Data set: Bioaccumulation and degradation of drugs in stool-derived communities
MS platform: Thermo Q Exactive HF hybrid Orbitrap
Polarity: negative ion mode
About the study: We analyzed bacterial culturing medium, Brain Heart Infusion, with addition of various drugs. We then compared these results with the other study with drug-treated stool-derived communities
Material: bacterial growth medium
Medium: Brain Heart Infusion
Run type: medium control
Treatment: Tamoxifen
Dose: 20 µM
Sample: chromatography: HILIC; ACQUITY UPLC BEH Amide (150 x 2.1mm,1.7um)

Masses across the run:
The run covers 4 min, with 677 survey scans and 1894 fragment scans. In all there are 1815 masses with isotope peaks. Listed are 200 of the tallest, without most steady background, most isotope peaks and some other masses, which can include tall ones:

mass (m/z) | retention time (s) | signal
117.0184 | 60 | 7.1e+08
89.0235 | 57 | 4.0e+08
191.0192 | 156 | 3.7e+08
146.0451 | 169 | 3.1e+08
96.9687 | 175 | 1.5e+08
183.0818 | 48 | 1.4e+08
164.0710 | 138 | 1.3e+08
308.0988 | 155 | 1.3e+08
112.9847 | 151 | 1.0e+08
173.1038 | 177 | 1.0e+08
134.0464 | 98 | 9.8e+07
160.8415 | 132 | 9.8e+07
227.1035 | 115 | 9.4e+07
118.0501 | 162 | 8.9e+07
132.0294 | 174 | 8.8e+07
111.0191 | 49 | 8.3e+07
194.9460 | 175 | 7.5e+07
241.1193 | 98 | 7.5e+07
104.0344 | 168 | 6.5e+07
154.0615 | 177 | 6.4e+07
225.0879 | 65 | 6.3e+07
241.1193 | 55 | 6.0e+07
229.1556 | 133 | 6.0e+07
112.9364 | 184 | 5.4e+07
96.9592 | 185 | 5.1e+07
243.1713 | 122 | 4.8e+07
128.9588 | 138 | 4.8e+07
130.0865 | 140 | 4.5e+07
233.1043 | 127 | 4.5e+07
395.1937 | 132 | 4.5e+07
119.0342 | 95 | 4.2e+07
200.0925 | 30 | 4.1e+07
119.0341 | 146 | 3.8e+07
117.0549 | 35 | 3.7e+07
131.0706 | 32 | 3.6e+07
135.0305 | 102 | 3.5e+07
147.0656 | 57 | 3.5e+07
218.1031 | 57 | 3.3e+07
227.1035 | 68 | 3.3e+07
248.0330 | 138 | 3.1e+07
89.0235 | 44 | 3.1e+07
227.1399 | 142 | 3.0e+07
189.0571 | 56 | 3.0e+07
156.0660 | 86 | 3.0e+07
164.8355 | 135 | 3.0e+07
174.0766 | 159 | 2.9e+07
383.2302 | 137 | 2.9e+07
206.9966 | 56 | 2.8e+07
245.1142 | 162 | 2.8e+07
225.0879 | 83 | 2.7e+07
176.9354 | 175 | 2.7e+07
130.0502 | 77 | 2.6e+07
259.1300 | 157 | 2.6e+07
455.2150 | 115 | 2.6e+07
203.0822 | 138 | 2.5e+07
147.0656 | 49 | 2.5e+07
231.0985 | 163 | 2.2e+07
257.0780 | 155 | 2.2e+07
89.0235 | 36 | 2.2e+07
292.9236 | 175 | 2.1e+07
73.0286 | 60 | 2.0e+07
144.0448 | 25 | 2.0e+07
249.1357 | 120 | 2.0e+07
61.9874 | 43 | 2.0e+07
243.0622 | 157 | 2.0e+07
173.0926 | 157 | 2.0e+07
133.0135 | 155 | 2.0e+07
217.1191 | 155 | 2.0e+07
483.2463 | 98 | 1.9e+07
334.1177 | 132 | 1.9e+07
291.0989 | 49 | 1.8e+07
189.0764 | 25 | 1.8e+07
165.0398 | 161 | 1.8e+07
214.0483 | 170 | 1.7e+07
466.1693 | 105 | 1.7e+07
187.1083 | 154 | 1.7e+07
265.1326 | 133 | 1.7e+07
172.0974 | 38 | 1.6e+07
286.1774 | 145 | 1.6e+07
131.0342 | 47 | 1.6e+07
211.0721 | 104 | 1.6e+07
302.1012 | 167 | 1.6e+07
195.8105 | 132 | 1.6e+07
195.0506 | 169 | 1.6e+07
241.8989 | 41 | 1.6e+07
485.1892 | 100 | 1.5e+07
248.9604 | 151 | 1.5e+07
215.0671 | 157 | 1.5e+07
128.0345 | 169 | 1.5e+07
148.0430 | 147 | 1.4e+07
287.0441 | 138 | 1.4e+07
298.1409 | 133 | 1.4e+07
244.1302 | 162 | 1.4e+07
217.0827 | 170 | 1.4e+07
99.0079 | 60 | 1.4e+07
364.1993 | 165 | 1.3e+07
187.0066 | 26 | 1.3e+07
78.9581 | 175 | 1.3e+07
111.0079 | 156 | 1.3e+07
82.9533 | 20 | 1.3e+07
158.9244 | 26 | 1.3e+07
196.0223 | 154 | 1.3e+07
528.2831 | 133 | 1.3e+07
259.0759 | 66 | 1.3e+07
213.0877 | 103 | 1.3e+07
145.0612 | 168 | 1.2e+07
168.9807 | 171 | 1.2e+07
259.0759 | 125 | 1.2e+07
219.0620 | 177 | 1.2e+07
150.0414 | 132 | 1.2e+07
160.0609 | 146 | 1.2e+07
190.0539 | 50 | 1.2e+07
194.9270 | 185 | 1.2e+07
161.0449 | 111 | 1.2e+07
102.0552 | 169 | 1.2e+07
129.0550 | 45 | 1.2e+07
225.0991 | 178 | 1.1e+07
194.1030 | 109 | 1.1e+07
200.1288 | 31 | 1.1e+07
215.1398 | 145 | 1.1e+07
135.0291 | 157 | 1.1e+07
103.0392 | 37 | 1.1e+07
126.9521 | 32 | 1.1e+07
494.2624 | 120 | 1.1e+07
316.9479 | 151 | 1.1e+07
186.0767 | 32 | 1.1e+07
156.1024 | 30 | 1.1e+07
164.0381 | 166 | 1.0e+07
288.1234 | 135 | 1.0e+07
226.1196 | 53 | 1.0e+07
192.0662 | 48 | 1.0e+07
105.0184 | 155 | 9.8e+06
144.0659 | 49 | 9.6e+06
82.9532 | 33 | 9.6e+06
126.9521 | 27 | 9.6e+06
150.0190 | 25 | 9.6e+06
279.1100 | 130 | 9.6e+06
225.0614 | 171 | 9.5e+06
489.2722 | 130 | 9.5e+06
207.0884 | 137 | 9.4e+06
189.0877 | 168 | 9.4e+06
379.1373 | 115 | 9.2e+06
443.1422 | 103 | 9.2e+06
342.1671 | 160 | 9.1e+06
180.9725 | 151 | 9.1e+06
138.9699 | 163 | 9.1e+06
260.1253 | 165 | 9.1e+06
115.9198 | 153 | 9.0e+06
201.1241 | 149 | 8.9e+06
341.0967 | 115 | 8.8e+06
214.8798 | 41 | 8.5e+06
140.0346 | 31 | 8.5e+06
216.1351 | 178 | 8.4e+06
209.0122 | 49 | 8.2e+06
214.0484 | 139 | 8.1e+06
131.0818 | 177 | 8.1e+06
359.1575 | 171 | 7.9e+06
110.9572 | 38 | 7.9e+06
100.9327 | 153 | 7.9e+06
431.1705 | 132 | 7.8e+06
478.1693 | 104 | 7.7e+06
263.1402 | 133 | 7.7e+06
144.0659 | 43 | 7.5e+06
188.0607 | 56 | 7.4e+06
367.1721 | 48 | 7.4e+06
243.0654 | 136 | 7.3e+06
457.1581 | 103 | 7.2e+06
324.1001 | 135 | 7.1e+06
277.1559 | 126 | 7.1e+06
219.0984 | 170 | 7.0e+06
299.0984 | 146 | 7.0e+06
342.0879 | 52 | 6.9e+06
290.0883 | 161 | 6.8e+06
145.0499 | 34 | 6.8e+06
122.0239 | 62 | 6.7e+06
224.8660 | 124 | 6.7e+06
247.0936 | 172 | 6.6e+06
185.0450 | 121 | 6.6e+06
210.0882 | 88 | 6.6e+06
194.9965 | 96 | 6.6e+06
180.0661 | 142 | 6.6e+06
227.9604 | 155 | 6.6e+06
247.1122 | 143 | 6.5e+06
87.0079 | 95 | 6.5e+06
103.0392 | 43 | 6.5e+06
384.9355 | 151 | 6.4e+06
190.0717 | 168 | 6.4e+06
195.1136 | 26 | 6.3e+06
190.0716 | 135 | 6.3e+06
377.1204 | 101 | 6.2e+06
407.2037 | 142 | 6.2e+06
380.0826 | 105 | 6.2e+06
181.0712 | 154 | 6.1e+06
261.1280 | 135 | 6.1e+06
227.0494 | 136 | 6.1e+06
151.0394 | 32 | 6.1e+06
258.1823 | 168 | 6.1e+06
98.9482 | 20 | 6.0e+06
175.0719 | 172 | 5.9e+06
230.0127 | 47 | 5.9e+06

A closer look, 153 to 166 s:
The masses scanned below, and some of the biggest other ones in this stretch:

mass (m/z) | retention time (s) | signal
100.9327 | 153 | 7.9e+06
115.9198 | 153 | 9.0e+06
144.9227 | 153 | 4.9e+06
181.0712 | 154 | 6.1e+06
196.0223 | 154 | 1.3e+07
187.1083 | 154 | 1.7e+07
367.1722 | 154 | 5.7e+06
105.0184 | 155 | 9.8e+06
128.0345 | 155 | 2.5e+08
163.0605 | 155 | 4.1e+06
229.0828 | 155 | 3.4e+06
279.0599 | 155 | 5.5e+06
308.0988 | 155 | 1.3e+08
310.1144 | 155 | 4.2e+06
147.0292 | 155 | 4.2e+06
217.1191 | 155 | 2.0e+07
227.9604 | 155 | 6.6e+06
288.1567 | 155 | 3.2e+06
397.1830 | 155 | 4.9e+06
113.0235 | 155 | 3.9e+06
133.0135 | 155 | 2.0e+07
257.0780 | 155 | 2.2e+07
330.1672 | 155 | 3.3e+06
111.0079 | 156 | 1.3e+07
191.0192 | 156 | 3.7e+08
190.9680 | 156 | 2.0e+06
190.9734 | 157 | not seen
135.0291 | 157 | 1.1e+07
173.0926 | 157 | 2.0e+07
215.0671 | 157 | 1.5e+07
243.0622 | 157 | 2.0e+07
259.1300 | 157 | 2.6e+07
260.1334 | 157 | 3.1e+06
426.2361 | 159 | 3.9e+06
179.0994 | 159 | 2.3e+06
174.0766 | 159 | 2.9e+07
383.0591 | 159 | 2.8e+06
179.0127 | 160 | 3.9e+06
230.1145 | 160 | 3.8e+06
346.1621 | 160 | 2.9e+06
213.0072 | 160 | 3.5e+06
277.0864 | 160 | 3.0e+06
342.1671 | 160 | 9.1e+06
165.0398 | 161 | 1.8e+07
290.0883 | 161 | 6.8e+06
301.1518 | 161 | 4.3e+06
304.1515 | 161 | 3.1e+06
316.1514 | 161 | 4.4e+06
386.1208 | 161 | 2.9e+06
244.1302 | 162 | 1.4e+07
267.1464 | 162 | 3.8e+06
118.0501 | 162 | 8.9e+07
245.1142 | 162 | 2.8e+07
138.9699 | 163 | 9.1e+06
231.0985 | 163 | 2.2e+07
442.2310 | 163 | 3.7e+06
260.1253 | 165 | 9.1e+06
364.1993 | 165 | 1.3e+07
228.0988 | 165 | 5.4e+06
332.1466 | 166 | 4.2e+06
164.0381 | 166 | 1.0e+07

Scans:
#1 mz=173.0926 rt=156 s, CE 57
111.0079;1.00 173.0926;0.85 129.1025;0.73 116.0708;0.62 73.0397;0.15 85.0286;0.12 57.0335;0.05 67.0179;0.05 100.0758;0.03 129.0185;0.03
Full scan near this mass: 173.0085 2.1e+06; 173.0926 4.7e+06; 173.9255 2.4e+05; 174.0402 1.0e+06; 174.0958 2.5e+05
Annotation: [M-H]- of C7H14N2O3; a weak lead is Gly-Val, CC(C)C(NC(=O)CN)C(=O)O or something close to it. (p = 0.69).
Assigned peaks: 173.0926 C7H13N2O3- precursor | 129.1025 C6H13N2O- loss of CO2 | 116.0708 C5H10NO2- loss of C2H3NO | 85.0286 C4H5O2- loss of C3H8N2O | 73.0397 C2H5N2O- loss of C5H8O2 | 67.0179 C4H3O- loss of C3H10N2O2 | 57.0335 C3H5O- loss of C4H8N2O2

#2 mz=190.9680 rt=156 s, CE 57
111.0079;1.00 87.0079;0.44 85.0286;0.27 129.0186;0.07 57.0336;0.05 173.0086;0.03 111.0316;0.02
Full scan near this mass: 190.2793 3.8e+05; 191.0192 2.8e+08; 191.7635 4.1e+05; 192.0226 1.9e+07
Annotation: Tentative composition C2H7O6S2-. This ion alone may not settle the call. Much of the strong signal is not assigned to this ion. The spectrum may be mixed.

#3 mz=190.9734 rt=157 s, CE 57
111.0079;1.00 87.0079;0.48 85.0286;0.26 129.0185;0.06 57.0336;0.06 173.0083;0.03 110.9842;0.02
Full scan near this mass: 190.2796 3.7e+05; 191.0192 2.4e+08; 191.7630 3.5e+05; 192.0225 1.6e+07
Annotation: Precursor loses HPO3 to 111.0079. Tentative formulas, best first: C6H4ClO5-, score 0.29. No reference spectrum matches. The spectrum may be mixed.

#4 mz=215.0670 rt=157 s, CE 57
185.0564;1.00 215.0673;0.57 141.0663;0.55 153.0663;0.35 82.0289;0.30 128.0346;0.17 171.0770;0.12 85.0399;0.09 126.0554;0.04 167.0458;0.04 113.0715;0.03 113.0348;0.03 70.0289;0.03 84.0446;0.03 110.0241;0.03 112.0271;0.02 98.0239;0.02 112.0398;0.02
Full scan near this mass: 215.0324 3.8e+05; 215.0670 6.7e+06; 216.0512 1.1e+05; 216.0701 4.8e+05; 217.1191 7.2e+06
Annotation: [M-H]- of C8H12N2O5; probably O=C1CCC(C(=O)NC(CO)C(=O)O)N1 or a near isomer. (p = 0.72). Likely class: Carboxylic acids and derivatives.
Assigned peaks: 215.0673 C8H11N2O5- precursor | 185.0564 C7H9N2O4- loss of CH2O | 171.0770 C7H11N2O3- loss of CO2 | 167.0458 C7H7N2O3- loss of CH4O2 | 153.0663 C7H9N2O2- loss of CH2O3 | 141.0663 C6H9N2O2- loss of C2H2O3 | 128.0346 C5H6NO3- loss of C3H5NO2 | 126.0554 C6H8NO2- loss of C2H3NO3 | 85.0399 C3H5N2O- loss of C5H6O4 | 82.0289 C4H4NO- loss of C4H7NO4

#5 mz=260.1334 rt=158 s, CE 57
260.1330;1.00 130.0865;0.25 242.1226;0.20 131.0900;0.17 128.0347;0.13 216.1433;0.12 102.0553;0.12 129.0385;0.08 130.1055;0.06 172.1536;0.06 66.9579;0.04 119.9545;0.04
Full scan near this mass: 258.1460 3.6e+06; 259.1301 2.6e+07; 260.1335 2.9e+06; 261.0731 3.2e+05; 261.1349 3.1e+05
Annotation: Composition C11H19N2O5-; not identified further. The selected precursor is its M+1 isotope peak.

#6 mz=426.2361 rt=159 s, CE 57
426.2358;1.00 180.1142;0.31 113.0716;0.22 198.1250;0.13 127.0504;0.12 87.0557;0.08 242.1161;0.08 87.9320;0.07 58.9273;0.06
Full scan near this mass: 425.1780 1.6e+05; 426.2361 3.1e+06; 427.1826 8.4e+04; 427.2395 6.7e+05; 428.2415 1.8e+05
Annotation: No confident formula. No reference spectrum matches.

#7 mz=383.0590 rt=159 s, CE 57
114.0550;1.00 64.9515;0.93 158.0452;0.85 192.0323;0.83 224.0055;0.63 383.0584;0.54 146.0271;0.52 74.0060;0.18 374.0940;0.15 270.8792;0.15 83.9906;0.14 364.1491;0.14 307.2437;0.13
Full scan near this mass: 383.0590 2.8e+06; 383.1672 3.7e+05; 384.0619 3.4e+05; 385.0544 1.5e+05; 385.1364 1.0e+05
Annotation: Tentative composition C12H19N2O8S2-. (p = 0.83). Likely class: Carboxylic acids and derivatives.
Assigned peaks: 383.0584 C12H19N2O8S2- precursor | 224.0055 C6H10NO4S2- loss of C6H9NO4 | 192.0323 C6H10NO4S- loss of C6H9NO4S | 158.0452 C6H8NO4- | 146.0271 C5H8NO2S- | 114.0550 C5H8NO2- | 83.9906 C3H2NS- | 74.0060 C2H4NS- | 64.9515 HS2-

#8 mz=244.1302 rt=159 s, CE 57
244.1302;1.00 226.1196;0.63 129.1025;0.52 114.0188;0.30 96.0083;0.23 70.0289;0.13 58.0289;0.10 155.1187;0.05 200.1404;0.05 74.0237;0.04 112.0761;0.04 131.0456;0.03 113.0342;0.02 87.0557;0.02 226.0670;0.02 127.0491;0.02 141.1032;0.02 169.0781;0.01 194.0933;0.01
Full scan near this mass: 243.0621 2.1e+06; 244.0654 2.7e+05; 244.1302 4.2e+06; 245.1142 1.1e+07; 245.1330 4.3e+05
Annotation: Composition C10H18N3O4-; not identified further. (p = 1.00).
Assigned peaks: 244.1302 C10H18N3O4- precursor | 226.1196 C10H16N3O3- loss of H2O | 200.1404 C9H18N3O2- loss of CO2 | 155.1187 C8H15N2O- loss of C2H3NO3 | 129.1025 C6H13N2O- loss of C4H5NO3 | 114.0188 C4H4NO3- loss of C6H14N2O | 112.0761 C6H10NO- loss of C4H8N2O3 | 96.0083 C4H2NO2- loss of C6H16N2O2 | 74.0237 C2H4NO2- loss of C8H14N2O2 | 70.0289 C3H4NO- loss of C7H14N2O3 | 58.0289 C2H4NO- loss of C8H14N2O3

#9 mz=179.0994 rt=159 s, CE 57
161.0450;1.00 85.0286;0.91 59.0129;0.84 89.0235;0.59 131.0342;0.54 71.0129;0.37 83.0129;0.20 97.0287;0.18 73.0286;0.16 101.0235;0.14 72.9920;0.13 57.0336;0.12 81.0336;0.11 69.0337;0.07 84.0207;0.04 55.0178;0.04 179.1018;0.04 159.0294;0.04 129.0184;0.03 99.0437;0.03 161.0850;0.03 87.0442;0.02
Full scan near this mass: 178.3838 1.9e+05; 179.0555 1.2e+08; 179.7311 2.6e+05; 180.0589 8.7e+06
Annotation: No confident formula. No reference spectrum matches. The spectrum may be mixed.

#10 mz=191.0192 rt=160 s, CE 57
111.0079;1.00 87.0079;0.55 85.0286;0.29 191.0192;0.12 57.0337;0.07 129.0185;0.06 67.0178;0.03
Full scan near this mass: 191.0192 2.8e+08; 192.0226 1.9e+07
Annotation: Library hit: Citric acid; C6H8O7; [M-H]-; O=C(O)CC(O)(CC(=O)O)C(=O)O. No standard was run, so an isomer is possible.
Assigned peaks: 191.0192 C6H7O7- precursor | 129.0185 C5H5O4- loss of CH2O3 | 111.0079 C5H3O3- loss of CH4O4 | 87.0079 C3H3O3- loss of C3H4O4 | 85.0286 C4H5O2- loss of C2H2O5 | 67.0178 C4H3O- loss of C2H4O6 | 57.0337 C3H5O- loss of C3H2O6

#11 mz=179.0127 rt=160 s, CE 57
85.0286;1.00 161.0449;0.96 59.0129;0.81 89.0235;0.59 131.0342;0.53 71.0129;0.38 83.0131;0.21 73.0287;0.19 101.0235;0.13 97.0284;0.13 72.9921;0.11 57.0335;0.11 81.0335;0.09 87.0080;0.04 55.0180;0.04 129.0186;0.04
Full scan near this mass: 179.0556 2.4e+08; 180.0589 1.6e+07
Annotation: No confident formula. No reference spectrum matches. The spectrum may be mixed.

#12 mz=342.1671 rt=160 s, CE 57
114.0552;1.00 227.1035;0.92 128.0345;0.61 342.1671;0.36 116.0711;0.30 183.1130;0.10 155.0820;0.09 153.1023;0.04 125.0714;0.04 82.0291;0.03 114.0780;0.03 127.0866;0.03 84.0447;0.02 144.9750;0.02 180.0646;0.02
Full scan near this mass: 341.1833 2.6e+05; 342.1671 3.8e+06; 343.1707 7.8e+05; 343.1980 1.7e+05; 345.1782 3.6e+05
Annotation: Composition C15H24N3O6-; not identified further. (p = 0.99). Likely class: Carboxylic acids and derivatives.
Assigned peaks: 342.1671 C15H24N3O6- precursor | 227.1035 C10H15N2O4- loss of C5H9NO2 | 183.1130 C9H15N2O2- loss of C6H9NO4 | 155.0820 C7H11N2O2- loss of C8H13NO4 | 153.1023 C8H13N2O- loss of C7H11NO5 | 128.0345 C5H6NO3- | 125.0714 C6H9N2O- | 116.0711 C5H10NO2- | 114.0552 C5H8NO2-

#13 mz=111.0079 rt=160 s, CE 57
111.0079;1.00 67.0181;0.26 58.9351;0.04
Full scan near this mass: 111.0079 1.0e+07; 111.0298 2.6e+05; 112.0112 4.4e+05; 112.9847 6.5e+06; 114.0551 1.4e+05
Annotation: Appears at about the same time as scan 10, whose fragments include this mass, so it may be a piece broken off in the ion source. Without that clue: Likely formula C5H4O3 ([M-H]-, ion C5H3O3-). (p = 0.88).
Assigned peaks: 111.0079 C5H3O3- precursor | 67.0181 C4H3O- loss of CO2
Structure candidates for C5H4O3 [M-H]-, most likely first: 3-Furoic acid, O=C(O)c1ccoc1, p=0.07 | 2-Furoic acid, O=C(O)c1ccco1, p=0.05 | something else, p=0.88

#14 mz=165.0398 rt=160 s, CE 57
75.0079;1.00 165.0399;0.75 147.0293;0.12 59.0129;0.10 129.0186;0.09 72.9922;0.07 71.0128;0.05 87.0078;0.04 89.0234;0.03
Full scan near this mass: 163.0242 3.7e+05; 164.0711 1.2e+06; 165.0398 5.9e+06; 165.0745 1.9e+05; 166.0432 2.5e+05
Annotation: [M-H]- of C5H10O6, probably Xylonic acid, O=C(O)C(O)C(O)C(O)CO. (p = 0.78). Likely class: Organooxygen compounds.
Assigned peaks: 165.0399 C5H9O6- precursor | 147.0293 C5H7O5- loss of H2O | 129.0186 C5H5O4- loss of 2 H2O | 87.0078 C3H3O3- loss of C2H6O3 | 75.0079 C2H3O3- loss of C3H6O3 | 72.9922 C2HO3- loss of C3H8O3 | 71.0128 C3H3O2- loss of C2H6O4 | 59.0129 C2H3O2- acetate or sugar cross-ring ion
Structure candidates for C5H10O6 [M-H]-, most likely first: Xylonic acid, O=C(O)C(O)C(O)C(O)CO, p=0.78 | something else, p=0.22

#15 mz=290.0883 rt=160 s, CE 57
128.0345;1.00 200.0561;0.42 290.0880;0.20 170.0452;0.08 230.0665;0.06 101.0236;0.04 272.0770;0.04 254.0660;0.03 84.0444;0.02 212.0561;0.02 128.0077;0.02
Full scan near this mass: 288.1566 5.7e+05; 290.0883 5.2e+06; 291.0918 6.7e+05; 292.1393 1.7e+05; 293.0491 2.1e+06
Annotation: Likely formula C11H17NO8 ([M-H]-, ion C11H16NO8-). (p = 0.99). Likely class: Carboxylic acids and derivatives.
Assigned peaks: 290.0880 C11H16NO8- precursor | 230.0665 C9H12NO6- loss of C2H4O2 | 200.0561 C8H10NO5- loss of C3H6O3 | 170.0452 C7H8NO4- loss of C4H8O4 | 128.0345 C5H6NO3- loss of C6H10O5

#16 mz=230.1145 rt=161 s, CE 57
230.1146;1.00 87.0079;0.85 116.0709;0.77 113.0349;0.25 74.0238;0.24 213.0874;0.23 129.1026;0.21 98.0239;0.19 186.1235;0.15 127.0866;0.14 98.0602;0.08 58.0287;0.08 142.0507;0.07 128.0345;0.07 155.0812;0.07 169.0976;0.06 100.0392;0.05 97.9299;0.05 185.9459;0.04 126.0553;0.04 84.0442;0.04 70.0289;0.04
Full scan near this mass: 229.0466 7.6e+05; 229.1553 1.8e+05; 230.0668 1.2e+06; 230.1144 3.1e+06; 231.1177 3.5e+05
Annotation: Composition C9H16N3O4-; not identified further. (p = 1.00).
Assigned peaks: 230.1146 C9H16N3O4- precursor | 213.0874 C9H13N2O4- loss of NH3 | 186.1235 C8H16N3O2- loss of CO2 | 169.0976 C8H13N2O2- loss of CH3NO2 | 155.0812 C7H11N2O2- loss of C2H5NO2 | 142.0507 C6H8NO3- loss of C3H8N2O | 129.1026 C6H13N2O- loss of C3H3NO3 | 128.0345 C5H6NO3- loss of C4H10N2O | 127.0866 C6H11N2O- loss of C3H5NO3 | 126.0553 C6H8NO2- loss of C3H8N2O2 | 116.0709 C5H10NO2- loss of C4H6N2O2 | 113.0349 C4H5N2O2- loss of C5H11NO2 | 100.0392 C4H6NO2- loss of C5H10N2O2 | 98.0602 C5H8NO- loss of C4H8N2O3 | 98.0239 C4H4NO2- loss of C5H12N2O2 | 87.0079 C3H3O3- loss of C6H13N3O | 84.0442 C4H6NO- loss of C5H10N2O3 | 74.0238 C2H4NO2- loss of C7H12N2O2 | 70.0289 C3H4NO- loss of C6H12N2O3 | 58.0287 C2H4NO- loss of C7H12N2O3

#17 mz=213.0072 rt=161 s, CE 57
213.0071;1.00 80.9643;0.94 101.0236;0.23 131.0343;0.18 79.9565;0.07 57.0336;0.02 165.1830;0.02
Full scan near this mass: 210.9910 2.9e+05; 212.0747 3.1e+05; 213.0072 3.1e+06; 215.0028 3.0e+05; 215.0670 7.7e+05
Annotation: Likely formula C5H10O7S ([M-H]-, ion C5H9O7S-). (p = 0.97).
Assigned peaks: 213.0071 C5H9O7S- precursor | 131.0343 C5H7O4- loss of H2O3S | 101.0236 C4H5O3- loss of CH4O4S | 80.9643 HO3S- loss of C5H8O4
Structure candidates for C5H10O7S [M-H]-, most likely first: O=C(O)CCC(O)C(O)S(=O)(=O)O (in silico), p=0.08 | 3,4,5-trihydroxyoxane-2-sulfonic acid, O=S(=O)(O)C1OCC(O)C(O)C1O, p=0.04 | something else, p=0.88

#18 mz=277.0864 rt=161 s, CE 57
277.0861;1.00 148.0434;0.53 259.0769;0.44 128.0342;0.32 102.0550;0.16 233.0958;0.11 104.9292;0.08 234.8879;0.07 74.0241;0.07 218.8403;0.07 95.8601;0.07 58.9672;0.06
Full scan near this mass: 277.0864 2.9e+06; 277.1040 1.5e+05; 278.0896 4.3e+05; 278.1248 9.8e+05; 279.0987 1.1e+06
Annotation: Composition C10H17N2O5S-; not identified further. (p = 1.00). Likely class: Carboxylic acids and derivatives.
Assigned peaks: 277.0861 C10H17N2O5S- precursor | 259.0769 C10H15N2O4S- loss of H2O | 233.0958 C9H17N2O3S- loss of CO2 | 148.0434 C5H10NO2S- loss of C5H7NO3 | 128.0342 C5H6NO3- loss of C5H11NO2S | 102.0550 C4H8NO2- loss of C6H9NO3S | 74.0241 C2H4NO2-

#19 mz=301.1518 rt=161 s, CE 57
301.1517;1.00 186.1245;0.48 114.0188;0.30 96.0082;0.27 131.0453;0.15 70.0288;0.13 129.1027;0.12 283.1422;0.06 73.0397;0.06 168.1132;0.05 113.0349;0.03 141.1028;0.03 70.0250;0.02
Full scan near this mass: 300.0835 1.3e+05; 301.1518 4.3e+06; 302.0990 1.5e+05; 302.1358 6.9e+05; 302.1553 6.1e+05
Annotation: Composition C12H21N4O5-; not identified further. (p = 1.00).
Assigned peaks: 301.1517 C12H21N4O5- precursor | 283.1422 C12H19N4O4- loss of H2O | 186.1245 C8H16N3O2- loss of C4H5NO3 | 168.1132 C8H14N3O- loss of C4H7NO4 | 141.1028 C7H13N2O- loss of C5H8N2O4 | 131.0453 C4H7N2O3- loss of C8H14N2O2 | 129.1027 C6H13N2O- loss of C6H8N2O4 | 114.0188 C4H4NO3- loss of C8H17N3O2 | 113.0349 C4H5N2O2- loss of C8H16N2O3 | 96.0082 C4H2NO2- | 73.0397 C2H5N2O- | 70.0288 C3H4NO-

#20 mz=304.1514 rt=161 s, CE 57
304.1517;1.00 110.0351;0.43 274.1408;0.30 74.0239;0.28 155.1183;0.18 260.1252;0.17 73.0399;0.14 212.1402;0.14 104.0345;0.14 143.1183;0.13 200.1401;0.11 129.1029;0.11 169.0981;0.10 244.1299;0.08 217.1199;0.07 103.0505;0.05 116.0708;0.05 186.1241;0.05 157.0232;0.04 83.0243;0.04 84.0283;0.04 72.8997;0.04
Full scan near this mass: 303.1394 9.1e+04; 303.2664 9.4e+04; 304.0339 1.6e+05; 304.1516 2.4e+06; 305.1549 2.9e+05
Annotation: Tentative composition C12H22N3O6-. (p = 0.51).
Assigned peaks: 304.1517 C12H22N3O6- precursor | 274.1408 C11H20N3O5- loss of CH2O | 260.1252 C10H18N3O5- loss of C2H4O | 244.1299 C10H18N3O4- loss of C2H4O2 | 212.1402 C10H18N3O2- loss of C2H4O4 | 200.1401 C9H18N3O2- loss of C3H4O4 | 186.1241 C8H16N3O2- loss of C4H6O4 | 169.0981 C8H13N2O2- loss of C4H9NO4 | 157.0232 C5H5N2O4- loss of C7H17NO2 | 155.1183 C8H15N2O- loss of C4H7NO5 | 143.1183 C7H15N2O- loss of C5H7NO5 | 129.1029 C6H13N2O- loss of C6H9NO5 | 116.0708 C5H10NO2- loss of C7H12N2O4 | 110.0351 C4H4N3O- loss of C8H18O5 | 104.0345 C3H6NO3- | 103.0505 C3H7N2O2- | 83.0243 C3H3N2O- | 74.0239 C2H4NO2- | 73.0399 C2H5N2O-

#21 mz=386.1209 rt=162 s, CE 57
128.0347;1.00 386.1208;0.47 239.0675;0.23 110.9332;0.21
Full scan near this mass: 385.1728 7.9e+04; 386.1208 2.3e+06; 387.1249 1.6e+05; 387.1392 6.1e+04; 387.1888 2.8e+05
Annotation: Composition C15H20N3O9-; not identified further. A better scan would help confirm this. (p = 0.97).
Assigned peaks: 386.1208 C15H20N3O9- precursor | 239.0675 C10H11N2O5- loss of C5H9NO4 | 128.0347 C5H6NO3-

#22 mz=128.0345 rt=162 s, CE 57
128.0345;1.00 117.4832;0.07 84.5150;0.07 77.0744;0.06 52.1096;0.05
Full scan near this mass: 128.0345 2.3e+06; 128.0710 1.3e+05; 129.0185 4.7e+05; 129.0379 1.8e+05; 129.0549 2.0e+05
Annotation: Composition C5H6NO3-; not identified further. A better scan would help confirm this.

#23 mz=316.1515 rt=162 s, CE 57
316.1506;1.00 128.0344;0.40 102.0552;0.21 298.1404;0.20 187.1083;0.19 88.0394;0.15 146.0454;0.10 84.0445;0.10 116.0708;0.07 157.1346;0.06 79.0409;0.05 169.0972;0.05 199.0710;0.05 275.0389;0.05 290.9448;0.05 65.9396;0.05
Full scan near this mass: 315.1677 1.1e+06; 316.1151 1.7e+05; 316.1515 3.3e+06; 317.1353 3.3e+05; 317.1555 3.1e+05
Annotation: Composition C13H22N3O6-; not identified further. (p = 1.00). Likely class: Polypeptides.
Assigned peaks: 316.1506 C13H22N3O6- precursor | 298.1404 C13H20N3O5- loss of H2O | 199.0710 C8H11N2O4- loss of C5H11NO2 | 187.1083 C8H15N2O3- loss of C5H7NO3 | 169.0972 C8H13N2O2- loss of C5H9NO4 | 157.1346 C8H17N2O- loss of C5H5NO5 | 146.0454 C5H8NO4- loss of C8H14N2O2 | 128.0344 C5H6NO3- loss of C8H16N2O3 | 116.0708 C5H10NO2- | 102.0552 C4H8NO2- | 88.0394 C3H6NO2- | 84.0445 C4H6NO- | 79.0409 C2H7O3-

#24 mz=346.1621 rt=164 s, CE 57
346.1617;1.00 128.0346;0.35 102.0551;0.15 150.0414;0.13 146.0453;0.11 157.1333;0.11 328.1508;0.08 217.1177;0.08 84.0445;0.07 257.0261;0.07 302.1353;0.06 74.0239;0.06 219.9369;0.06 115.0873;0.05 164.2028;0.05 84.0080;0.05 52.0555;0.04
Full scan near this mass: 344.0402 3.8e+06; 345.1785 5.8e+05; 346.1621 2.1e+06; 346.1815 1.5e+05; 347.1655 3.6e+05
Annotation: Likely formula C14H25N3O7 ([M-H]-, ion C14H24N3O7-). A better scan would help confirm this. (p = 0.89).
Assigned peaks: 346.1617 C14H24N3O7- precursor | 328.1508 C14H22N3O6- loss of H2O | 302.1353 C12H20N3O6- loss of C2H4O | 217.1177 C9H17N2O4- loss of C5H7NO3 | 157.1333 C8H17N2O- loss of C6H7NO6 | 150.0414 C4H8NO5- loss of C10H16N2O2 | 146.0453 C5H8NO4- | 128.0346 C5H6NO3- | 115.0873 C5H11N2O- | 102.0551 C4H8NO2- | 84.0445 C4H6NO- | 84.0080 C3H2NO2- | 74.0239 C2H4NO2-

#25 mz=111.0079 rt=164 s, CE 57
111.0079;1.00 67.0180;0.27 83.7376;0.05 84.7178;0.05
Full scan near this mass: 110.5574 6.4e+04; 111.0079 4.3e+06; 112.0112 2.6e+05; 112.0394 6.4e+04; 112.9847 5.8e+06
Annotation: Comes out with scan 10, which has this ion among its fragments, so it may be a piece formed before the scan. Without that clue: Likely formula C5H4O3 ([M-H]-, ion C5H3O3-). A better scan would help confirm this. (p = 0.81).
Assigned peaks: 111.0079 C5H3O3- precursor | 67.0180 C4H3O- loss of CO2
Structure candidates for C5H4O3 [M-H]-, most likely first: 3-Furoic acid, O=C(O)c1ccoc1, p=0.29 | 2-Furoic acid, O=C(O)c1ccco1, p=0.06 | 4-hydroxy-5-methylidenefuran-2-one, C=C1OC(=O)C=C1O, p=0.03 | something else, p=0.62

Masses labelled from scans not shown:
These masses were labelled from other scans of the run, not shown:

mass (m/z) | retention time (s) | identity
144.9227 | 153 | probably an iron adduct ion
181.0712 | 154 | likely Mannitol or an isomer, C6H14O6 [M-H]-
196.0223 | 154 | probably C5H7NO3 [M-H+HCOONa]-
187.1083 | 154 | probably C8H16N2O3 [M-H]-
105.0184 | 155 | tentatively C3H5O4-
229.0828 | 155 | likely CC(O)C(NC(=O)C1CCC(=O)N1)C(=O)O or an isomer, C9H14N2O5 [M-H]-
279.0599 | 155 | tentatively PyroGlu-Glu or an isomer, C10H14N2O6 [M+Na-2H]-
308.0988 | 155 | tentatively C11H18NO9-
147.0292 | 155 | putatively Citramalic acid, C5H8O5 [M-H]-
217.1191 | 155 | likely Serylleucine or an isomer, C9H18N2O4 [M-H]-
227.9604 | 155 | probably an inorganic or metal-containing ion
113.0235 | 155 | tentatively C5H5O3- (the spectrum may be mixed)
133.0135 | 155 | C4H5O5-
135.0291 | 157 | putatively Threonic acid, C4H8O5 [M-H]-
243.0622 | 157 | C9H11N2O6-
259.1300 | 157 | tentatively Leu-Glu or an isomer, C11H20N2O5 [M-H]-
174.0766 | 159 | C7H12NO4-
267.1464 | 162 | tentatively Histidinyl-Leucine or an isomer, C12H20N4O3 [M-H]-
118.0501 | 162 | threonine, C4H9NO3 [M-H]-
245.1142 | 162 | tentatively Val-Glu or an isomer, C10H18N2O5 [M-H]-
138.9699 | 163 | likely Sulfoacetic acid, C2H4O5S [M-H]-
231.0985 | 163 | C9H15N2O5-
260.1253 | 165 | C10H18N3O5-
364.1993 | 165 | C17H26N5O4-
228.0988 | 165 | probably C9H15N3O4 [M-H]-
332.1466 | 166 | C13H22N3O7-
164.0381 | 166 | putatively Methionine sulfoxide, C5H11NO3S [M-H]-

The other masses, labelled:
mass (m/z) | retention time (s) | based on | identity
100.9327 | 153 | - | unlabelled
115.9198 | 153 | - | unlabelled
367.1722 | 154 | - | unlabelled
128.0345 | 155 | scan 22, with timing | probably [M-H]- of the molecule that gives 196.0223 (C5H7NO3)
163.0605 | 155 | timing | probably [M-H-H2O]- of the molecule that gives 181.0712 (likely Mannitol or an isomer)
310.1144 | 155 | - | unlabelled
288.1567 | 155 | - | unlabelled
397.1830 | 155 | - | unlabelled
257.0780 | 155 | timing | probably [M-H]- of the molecule that gives 279.0599 (tentatively PyroGlu-Glu or an isomer)
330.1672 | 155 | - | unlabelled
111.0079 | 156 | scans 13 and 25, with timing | C5H3O3-, probably an in-source fragment of the molecule that gives 191.0192 (putatively Citric acid)
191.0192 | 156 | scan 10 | putatively Citric acid, C6H8O7 [M-H]-
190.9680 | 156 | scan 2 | tentatively C2H7O6S2- (the spectrum may be mixed)
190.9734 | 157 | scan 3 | unlabelled
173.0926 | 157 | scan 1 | tentatively Gly-Val or an isomer, C7H14N2O3 [M-H]-
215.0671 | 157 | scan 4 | likely O=C1CCC(C(=O)NC(CO)C(=O)O)N1 or an isomer, C8H12N2O5 [M-H]-
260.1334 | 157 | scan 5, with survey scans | probably an isotope peak of 259.1300
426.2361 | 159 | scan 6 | unlabelled
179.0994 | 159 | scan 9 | unlabelled
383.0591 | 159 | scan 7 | tentatively C12H19N2O8S2-
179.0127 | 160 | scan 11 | unlabelled
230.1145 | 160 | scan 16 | C9H16N3O4-
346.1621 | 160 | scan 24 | probably C14H25N3O7 [M-H]-
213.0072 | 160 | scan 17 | probably C5H10O7S [M-H]-
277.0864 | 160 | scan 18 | C10H17N2O5S-
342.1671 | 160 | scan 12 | C15H24N3O6-
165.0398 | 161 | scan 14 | likely Xylonic acid, C5H10O6 [M-H]-
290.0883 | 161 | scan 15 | probably C11H17NO8 [M-H]-
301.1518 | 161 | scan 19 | C12H21N4O5-
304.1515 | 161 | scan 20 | tentatively C12H22N3O6-
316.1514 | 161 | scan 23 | C13H22N3O6-
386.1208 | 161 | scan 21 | probably C15H20N3O9-
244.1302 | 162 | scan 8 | C10H18N3O4-
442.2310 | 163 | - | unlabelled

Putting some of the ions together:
- At 154 s, 2 masses probably come from one molecule, likely Mannitol or an isomer (C6H14O6): 181.0712 [M-H]- and 163.0605 [M-H-H2O]-.
- At 154 s, 2 masses probably come from one molecule, C5H7NO3: 196.0223 [M-H+HCOONa]- and 128.0345 [M-H]-.
- At 155 s, 2 masses probably come from one molecule, tentatively PyroGlu-Glu or an isomer (C10H14N2O6): 279.0599 [M+Na-2H]- and 257.0780 [M-H]-.
- At 156 s, 2 masses probably come from one molecule, putatively Citric acid (C6H8O7): 191.0192 [M-H]- and 111.0079 fragment.